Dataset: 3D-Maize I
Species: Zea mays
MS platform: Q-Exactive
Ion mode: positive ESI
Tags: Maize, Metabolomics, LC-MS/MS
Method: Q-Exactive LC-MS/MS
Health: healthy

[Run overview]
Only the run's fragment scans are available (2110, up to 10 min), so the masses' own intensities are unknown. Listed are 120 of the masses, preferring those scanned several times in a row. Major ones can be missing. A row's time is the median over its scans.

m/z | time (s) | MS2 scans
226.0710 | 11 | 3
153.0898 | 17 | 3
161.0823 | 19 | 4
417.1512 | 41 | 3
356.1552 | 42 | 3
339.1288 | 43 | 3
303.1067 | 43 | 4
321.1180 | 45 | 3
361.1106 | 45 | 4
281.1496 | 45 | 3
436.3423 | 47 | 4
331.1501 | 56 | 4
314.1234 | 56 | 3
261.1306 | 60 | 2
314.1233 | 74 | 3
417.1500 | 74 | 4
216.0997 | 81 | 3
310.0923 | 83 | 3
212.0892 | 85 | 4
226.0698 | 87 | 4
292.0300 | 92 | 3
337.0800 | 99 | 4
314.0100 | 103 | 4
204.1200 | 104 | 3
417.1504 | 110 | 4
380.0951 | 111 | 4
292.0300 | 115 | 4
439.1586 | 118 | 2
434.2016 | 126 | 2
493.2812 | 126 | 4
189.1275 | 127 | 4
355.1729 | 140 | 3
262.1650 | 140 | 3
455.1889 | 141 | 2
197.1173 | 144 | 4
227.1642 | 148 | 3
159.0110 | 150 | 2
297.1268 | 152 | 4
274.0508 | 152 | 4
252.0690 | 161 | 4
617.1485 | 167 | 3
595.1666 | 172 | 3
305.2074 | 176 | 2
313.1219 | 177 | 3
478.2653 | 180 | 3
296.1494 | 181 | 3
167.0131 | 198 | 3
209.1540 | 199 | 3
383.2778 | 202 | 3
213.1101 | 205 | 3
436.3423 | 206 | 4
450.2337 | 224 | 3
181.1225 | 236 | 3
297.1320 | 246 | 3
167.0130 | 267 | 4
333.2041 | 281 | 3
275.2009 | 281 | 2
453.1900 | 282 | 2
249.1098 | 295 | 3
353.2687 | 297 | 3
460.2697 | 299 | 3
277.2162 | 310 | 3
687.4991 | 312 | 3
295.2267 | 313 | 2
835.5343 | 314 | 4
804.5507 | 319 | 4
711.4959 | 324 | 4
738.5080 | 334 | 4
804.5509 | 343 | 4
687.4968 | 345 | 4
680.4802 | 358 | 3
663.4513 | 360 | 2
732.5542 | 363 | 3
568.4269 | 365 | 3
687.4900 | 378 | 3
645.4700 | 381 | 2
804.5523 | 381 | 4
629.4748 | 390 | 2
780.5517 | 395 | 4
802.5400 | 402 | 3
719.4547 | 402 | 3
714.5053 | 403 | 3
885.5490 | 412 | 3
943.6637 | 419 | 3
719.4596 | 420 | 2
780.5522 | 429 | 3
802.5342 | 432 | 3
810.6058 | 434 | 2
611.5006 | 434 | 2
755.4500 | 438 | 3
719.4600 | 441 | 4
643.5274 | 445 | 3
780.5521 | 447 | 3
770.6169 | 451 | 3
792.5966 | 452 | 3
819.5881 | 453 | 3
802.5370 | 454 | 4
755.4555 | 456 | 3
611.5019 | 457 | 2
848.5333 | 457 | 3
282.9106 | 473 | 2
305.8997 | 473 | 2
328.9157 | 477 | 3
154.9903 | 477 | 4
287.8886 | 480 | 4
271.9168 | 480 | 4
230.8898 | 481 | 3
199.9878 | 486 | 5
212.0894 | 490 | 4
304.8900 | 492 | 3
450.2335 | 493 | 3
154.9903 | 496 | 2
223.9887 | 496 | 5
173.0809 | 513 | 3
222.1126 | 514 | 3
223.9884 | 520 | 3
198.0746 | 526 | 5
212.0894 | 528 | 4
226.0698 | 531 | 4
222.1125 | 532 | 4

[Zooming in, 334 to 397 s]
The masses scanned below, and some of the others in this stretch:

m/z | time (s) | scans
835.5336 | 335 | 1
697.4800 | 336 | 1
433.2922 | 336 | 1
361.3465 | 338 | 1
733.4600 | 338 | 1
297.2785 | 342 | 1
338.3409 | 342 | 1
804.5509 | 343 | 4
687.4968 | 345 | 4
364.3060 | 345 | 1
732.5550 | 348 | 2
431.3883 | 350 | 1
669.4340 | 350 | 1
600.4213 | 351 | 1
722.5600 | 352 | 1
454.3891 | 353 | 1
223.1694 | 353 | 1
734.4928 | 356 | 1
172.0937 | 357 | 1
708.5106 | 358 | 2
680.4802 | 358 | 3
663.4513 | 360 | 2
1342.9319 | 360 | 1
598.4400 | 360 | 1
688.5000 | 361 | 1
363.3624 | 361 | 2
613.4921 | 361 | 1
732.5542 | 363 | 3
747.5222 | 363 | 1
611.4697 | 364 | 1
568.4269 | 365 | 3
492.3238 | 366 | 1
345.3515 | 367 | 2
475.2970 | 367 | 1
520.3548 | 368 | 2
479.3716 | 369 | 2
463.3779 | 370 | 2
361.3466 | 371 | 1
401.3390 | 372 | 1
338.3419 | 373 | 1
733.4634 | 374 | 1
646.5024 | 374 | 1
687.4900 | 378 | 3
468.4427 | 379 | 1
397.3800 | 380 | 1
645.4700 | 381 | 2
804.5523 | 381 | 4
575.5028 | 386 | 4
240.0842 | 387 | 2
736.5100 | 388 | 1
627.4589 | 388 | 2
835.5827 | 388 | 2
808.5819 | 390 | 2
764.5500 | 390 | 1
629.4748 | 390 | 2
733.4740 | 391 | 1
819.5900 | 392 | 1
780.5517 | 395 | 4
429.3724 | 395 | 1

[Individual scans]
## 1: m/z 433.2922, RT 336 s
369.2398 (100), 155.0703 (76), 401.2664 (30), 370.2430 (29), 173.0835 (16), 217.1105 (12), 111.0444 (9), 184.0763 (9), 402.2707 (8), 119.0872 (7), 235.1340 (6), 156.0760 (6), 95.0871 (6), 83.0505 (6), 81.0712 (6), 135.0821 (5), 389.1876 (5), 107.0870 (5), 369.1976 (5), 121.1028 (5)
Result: Precursor loses CH4O to 401.2664. By mass alone: 111.0444 C6H7O2+. No confident formula. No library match.

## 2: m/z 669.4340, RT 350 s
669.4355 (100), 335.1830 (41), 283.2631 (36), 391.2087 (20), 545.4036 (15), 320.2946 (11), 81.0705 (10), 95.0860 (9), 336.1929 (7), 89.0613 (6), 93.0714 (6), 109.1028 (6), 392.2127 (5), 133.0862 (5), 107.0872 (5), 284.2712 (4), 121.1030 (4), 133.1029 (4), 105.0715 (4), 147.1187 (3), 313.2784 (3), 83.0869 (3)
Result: Likely formula C38H62O8 ([M+Na]+, ion C38H62NaO8+). Another ion of the same compound would help confirm this.
Assigned peaks:
- 81.0705: C6H9+
- 95.0860: C7H11+
- 283.2631: C18H35O2+
- 335.1830: C17H28NaO5+
- 391.2087: C20H32NaO6+
- 669.4355: precursor

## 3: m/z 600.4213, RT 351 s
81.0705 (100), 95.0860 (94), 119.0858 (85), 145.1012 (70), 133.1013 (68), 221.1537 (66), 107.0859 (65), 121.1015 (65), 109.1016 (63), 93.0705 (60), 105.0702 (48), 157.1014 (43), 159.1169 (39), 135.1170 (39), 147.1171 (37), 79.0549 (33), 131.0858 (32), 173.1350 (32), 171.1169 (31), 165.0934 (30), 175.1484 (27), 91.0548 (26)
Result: By mass alone: 171.1169 C13H15+, 159.1169 C12H15+, 157.1014 C12H13+, 147.1171 C11H15+, 145.1012 C11H13+, 135.1170 C10H15+, 133.1013 C10H13+, 131.0858 C10H11+, 121.1015 C9H13+, 119.0858 C9H11+, 109.1016 C8H13+, 107.0859 C8H11+, 105.0702 C8H9+, 95.0860 C7H11+, 93.0705 C7H9+, 91.0548 C7H7+, 81.0705 C6H9+, 79.0549 C6H7+. Often a marker: 91.0548 (benzyl or tropylium); isomers are possible. No confident formula. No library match.

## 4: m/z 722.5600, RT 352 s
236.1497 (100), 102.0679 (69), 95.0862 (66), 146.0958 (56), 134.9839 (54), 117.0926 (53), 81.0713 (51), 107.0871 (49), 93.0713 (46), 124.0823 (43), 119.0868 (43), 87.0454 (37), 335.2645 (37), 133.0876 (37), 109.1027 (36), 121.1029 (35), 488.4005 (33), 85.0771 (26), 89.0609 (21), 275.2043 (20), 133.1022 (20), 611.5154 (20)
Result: By mass alone: 133.1022 C10H13+, 95.0862 C7H11+. No confident formula. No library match.

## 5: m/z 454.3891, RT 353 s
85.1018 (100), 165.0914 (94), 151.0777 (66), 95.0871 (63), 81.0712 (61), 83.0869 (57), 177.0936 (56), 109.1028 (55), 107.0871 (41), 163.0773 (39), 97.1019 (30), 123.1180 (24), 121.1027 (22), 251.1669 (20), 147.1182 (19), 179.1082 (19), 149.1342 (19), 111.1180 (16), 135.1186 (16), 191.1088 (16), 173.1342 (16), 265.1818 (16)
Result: Tentative composition C27H52NO4+. Much of the strong signal is not assigned to this ion.

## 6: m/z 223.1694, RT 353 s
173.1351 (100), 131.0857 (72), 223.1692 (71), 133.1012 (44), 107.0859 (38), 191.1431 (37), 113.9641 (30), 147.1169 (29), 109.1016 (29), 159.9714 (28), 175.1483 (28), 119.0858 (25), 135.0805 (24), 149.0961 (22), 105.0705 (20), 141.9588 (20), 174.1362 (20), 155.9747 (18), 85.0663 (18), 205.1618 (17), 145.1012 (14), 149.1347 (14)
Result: Ion formula C14H23O2+; adduct and structure open.

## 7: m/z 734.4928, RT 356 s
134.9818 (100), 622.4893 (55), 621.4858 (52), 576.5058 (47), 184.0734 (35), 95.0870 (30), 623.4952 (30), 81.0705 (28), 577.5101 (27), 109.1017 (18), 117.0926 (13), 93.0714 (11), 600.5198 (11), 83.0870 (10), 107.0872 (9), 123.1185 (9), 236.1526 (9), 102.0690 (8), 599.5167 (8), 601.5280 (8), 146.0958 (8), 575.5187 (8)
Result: By mass alone: 109.1017 C8H13+, 81.0705 C6H9+. No confident formula. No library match.

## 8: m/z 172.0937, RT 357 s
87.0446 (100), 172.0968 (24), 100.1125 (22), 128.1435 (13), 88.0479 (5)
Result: By mass alone: 100.1125 C6H14N+. No confident formula. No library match.

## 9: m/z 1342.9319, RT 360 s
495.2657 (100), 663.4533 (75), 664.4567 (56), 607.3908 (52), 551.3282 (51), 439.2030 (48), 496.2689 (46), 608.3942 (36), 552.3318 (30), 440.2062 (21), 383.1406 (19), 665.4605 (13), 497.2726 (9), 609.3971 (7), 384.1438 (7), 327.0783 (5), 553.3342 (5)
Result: Tentative composition C84H130NO8P2+. Another ion of the same compound would help confirm this. Much of the strong signal is not assigned to this ion.

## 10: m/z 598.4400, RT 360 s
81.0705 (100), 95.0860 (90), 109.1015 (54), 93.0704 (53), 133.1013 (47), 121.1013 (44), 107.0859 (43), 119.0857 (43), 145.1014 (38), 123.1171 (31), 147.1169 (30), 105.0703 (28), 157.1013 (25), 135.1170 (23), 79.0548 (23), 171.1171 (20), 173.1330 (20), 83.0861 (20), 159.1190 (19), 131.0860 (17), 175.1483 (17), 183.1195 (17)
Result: By mass alone: 173.1330 C13H17+, 171.1171 C13H15+, 157.1013 C12H13+, 147.1169 C11H15+, 145.1014 C11H13+, 135.1170 C10H15+, 133.1013 C10H13+, 131.0860 C10H11+, 123.1171 C9H15+, 121.1013 C9H13+, 119.0857 C9H11+, 109.1015 C8H13+, 107.0859 C8H11+, 105.0703 C8H9+, 95.0860 C7H11+, 93.0704 C7H9+, 83.0861 C6H11+, 81.0705 C6H9+, 79.0548 C6H7+. Ranked ion formulas (unconfirmed): C44H56N+, score 0.21. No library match.

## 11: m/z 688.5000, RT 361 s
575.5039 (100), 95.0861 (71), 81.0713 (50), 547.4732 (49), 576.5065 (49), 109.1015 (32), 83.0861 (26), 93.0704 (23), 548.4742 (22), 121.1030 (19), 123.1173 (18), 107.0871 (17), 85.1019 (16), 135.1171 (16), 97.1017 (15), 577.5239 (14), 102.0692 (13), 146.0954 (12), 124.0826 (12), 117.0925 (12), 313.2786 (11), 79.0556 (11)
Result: Likely formula C38H71O8P ([M+H]+, ion C38H72O8P+). What was isolated is the M+1 isotope of that ion.

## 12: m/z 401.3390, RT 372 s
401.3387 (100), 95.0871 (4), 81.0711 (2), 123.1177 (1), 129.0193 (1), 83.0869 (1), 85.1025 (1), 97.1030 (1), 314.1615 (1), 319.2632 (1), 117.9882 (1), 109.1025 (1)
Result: Tentative composition C25H46NaO2+. Another ion of the same compound would help confirm this.

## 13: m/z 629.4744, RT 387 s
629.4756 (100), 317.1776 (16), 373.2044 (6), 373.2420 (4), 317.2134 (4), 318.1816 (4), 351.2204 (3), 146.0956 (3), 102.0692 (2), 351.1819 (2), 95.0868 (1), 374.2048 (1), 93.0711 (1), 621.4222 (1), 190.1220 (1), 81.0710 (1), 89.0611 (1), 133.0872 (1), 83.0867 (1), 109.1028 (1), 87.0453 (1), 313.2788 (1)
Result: Ion formula C37H66NaO6+; adduct and structure open. This scan alone may not settle the call.

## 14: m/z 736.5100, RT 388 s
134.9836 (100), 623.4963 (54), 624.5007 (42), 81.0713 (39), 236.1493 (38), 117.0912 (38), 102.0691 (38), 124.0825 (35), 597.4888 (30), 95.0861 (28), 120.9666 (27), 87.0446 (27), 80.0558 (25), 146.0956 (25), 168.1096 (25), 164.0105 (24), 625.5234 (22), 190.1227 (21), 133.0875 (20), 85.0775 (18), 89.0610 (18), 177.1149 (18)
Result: Tentative composition C43H71NNaO7+. Another ion of the same compound would help confirm this.

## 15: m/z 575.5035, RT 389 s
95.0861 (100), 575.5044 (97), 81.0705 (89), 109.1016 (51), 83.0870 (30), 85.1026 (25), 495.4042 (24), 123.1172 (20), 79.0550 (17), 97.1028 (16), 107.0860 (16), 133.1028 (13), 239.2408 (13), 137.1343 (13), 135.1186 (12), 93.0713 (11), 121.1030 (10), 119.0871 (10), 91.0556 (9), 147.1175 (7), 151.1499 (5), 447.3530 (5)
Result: Tentative composition C37H67O4+. The call may need more than this one scan.
Assigned peaks:
- 79.0550: C6H7+
- 81.0705: C6H9+
- 95.0861: C7H11+
- 107.0860: C8H11+
- 109.1016: C8H13+
- 123.1172: C9H15+
- 147.1175: C11H15+
- 575.5044: precursor

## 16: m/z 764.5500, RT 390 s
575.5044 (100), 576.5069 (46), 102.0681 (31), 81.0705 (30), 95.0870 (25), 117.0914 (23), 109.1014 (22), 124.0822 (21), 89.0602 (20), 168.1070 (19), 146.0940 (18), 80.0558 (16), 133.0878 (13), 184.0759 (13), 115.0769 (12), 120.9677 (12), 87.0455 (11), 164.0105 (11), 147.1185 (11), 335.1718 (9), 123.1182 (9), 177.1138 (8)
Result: By mass alone: 117.0914 C6H13O2+, 109.1014 C8H13+, 89.0602 C4H9O2+, 81.0705 C6H9+. Often a marker: 89.0602 (polyethylene glycol unit); isomers are possible. No confident formula. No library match.

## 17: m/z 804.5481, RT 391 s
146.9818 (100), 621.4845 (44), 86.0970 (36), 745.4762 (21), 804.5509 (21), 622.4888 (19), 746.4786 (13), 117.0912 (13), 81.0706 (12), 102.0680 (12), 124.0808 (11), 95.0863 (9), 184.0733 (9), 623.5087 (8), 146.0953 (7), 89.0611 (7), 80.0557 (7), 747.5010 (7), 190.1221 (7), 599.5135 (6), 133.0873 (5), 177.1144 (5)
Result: Tentative composition C44H80NNaO8P+.
Assigned peaks:
- 81.0706: C6H9+
- 86.0970: C5H12N+
- 95.0863: C7H11+
- 117.0912: C6H13O2+
- 146.0953: C8H13NNa+
- 146.9818: C2H5NaO4P+
- 746.4786: C40H70NNaO8P+ (loss of C4H10)
- 804.5509: precursor

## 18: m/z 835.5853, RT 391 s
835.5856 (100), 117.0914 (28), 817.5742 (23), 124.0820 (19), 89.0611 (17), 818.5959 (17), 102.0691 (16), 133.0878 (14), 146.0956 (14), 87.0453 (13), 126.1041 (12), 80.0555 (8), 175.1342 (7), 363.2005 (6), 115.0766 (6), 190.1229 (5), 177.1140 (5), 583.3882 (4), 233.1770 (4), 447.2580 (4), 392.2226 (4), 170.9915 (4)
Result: By mass alone: 117.0914 C6H13O2+. No confident formula. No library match.

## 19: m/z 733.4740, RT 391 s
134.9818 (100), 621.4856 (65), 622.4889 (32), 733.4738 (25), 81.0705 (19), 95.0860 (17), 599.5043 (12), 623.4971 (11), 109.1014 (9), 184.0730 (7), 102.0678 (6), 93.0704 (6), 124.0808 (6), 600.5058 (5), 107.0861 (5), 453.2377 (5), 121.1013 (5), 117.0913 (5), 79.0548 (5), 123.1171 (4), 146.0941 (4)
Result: [M+Na]+ of C40H71O8P; a weak lead is CCCCCC=CCC=CCCCCCCCC(=O)OCC(COP(=O)(O)OC)OC(=O)CCCCCCCC=CCC=CCCCCC or something close to it. This scan alone may not settle the call.
Assigned peaks:
- 79.0548: C6H7+
- 81.0705: C6H9+
- 93.0704: C7H9+
- 95.0860: C7H11+
- 107.0861: C8H11+
- 109.1014: C8H13+
- 117.0913: C6H13O2+
- 121.1013: C9H13+
- 123.1171: C9H15+
- 134.9818: CH5NaO4P+
- 453.2377: C22H39NaO6P+
- 733.4738: precursor

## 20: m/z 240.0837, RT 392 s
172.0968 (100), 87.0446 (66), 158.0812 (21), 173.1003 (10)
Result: Likely formula C9H15NO5 ([M+Na]+, ion C9H15NNaO5+). Another ion of the same compound would help confirm this.
Assigned peaks:
- 87.0446: C4H7O2+ (loss of C5H8NNaO3)
- 158.0812: C7H12NO3+ (loss of C2H3NaO2)
- 172.0968: C8H14NO3+ (loss of CHNaO2)

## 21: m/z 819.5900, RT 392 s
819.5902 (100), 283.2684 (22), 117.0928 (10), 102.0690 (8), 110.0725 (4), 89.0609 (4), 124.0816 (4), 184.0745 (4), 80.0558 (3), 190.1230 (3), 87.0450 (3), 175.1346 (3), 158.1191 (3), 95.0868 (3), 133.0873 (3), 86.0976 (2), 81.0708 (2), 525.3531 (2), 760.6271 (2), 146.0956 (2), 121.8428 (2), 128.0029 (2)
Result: By mass alone: 87.0450 C4H7O2+, 81.0708 C6H9+. No confident formula. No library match.

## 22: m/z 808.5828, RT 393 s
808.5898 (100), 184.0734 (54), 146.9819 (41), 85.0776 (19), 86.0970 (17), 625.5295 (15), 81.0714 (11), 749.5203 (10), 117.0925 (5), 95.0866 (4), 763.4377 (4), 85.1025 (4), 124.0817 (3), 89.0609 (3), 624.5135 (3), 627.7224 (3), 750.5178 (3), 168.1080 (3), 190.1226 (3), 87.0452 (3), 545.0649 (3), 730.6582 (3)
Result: Likely the lipid PC 38:5 (C46H82NO8P, [M+H]+).

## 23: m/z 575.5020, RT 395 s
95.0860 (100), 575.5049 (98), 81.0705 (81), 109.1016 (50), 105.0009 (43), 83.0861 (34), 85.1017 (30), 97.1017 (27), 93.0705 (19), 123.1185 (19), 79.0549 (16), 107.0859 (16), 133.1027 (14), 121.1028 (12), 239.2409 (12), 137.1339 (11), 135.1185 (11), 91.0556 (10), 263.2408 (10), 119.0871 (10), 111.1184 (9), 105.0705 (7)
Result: By mass alone: 109.1016 C8H13+, 107.0859 C8H11+, 105.0705 C8H9+, 97.1017 C7H13+, 95.0860 C7H11+, 93.0705 C7H9+, 85.1017 C6H13+, 83.0861 C6H11+, 81.0705 C6H9+, 79.0549 C6H7+. Ranked ion formulas (unconfirmed): C37H67O4+, score 0.41. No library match.

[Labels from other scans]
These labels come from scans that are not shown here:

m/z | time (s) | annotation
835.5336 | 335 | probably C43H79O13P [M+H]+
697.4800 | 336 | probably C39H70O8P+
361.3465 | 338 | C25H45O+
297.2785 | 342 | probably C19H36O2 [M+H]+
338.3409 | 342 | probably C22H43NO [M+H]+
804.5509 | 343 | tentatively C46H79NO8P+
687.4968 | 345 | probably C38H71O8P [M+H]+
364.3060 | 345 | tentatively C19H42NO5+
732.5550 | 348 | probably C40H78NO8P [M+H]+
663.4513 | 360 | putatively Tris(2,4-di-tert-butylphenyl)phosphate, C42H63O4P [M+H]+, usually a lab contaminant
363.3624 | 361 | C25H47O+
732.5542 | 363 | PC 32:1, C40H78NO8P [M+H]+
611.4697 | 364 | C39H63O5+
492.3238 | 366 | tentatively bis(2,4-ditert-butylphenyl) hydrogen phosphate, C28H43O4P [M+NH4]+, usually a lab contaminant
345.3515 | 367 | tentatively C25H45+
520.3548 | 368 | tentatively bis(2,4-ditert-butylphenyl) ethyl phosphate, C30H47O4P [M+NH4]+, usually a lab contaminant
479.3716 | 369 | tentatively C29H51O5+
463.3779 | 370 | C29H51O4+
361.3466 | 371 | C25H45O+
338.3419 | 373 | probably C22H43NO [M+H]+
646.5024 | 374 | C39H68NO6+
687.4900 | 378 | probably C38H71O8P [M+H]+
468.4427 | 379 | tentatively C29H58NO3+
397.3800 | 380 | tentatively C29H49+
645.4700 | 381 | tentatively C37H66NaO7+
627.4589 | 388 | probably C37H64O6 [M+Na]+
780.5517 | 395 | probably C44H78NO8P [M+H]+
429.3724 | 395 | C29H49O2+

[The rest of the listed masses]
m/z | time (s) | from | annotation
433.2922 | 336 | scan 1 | not assigned
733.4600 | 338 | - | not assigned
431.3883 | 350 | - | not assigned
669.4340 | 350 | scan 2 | probably C38H62O8 [M+Na]+
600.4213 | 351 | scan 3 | not assigned
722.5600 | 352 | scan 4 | not assigned
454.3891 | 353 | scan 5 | tentatively C27H52NO4+ (the spectrum may be mixed)
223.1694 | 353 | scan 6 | probably C14H23O2+
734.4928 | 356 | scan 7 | not assigned
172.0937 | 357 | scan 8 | not assigned
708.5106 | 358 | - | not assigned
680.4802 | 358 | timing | probably [M+NH4]+ of the molecule that gives 663.4513 (putatively Tris(2,4-di-tert-butylphenyl)phosphate), usually a lab contaminant
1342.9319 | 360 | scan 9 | tentatively C84H130NO8P2+ (the spectrum may be mixed)
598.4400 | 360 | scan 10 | not assigned
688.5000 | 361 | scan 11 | perhaps an isotope peak of C38H72O8P+
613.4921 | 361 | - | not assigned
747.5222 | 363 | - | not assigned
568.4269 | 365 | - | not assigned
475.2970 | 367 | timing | probably [M+H]+ of the molecule that gives 492.3238 (C28H43O4P), usually a lab contaminant
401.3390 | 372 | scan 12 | tentatively C25H46NaO2+
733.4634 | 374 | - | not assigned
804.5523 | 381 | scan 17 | tentatively C44H80NNaO8P+
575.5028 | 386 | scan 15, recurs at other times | tentatively C37H67O4+ (perhaps background, or a peak's tail)
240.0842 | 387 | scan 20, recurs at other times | probably C9H15NO5 [M+Na]+ (perhaps background, or a peak's tail)
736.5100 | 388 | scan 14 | tentatively C43H71NNaO7+
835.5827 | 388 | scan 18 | not assigned
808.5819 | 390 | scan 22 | likely PC 38:5, C46H82NO8P [M+H]+
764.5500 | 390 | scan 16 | not assigned
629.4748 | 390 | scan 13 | probably C37H66NaO6+
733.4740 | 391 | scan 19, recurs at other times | tentatively CCCCCC=CCC=CCCCCCCCC(=O)OCC(COP(=O)(O)OC)OC(=O)CCCCCCCC=CCC=CCCCCC or an isomer, C40H71O8P [M+Na]+ (perhaps background, or a peak's tail)
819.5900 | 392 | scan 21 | not assigned

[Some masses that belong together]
- At 360 s, 2 masses probably come from one molecule, putatively Tris(2,4-di-tert-butylphenyl)phosphate (C42H63O4P), usually a lab contaminant: 663.4513 [M+H]+ and 680.4802 [M+NH4]+.
- At 366 s, 2 masses probably come from one molecule, tentatively bis(2,4-ditert-butylphenyl) hydrogen phosphate (C28H43O4P), usually a lab contaminant: 492.3238 [M+NH4]+ and 475.2970 [M+H]+.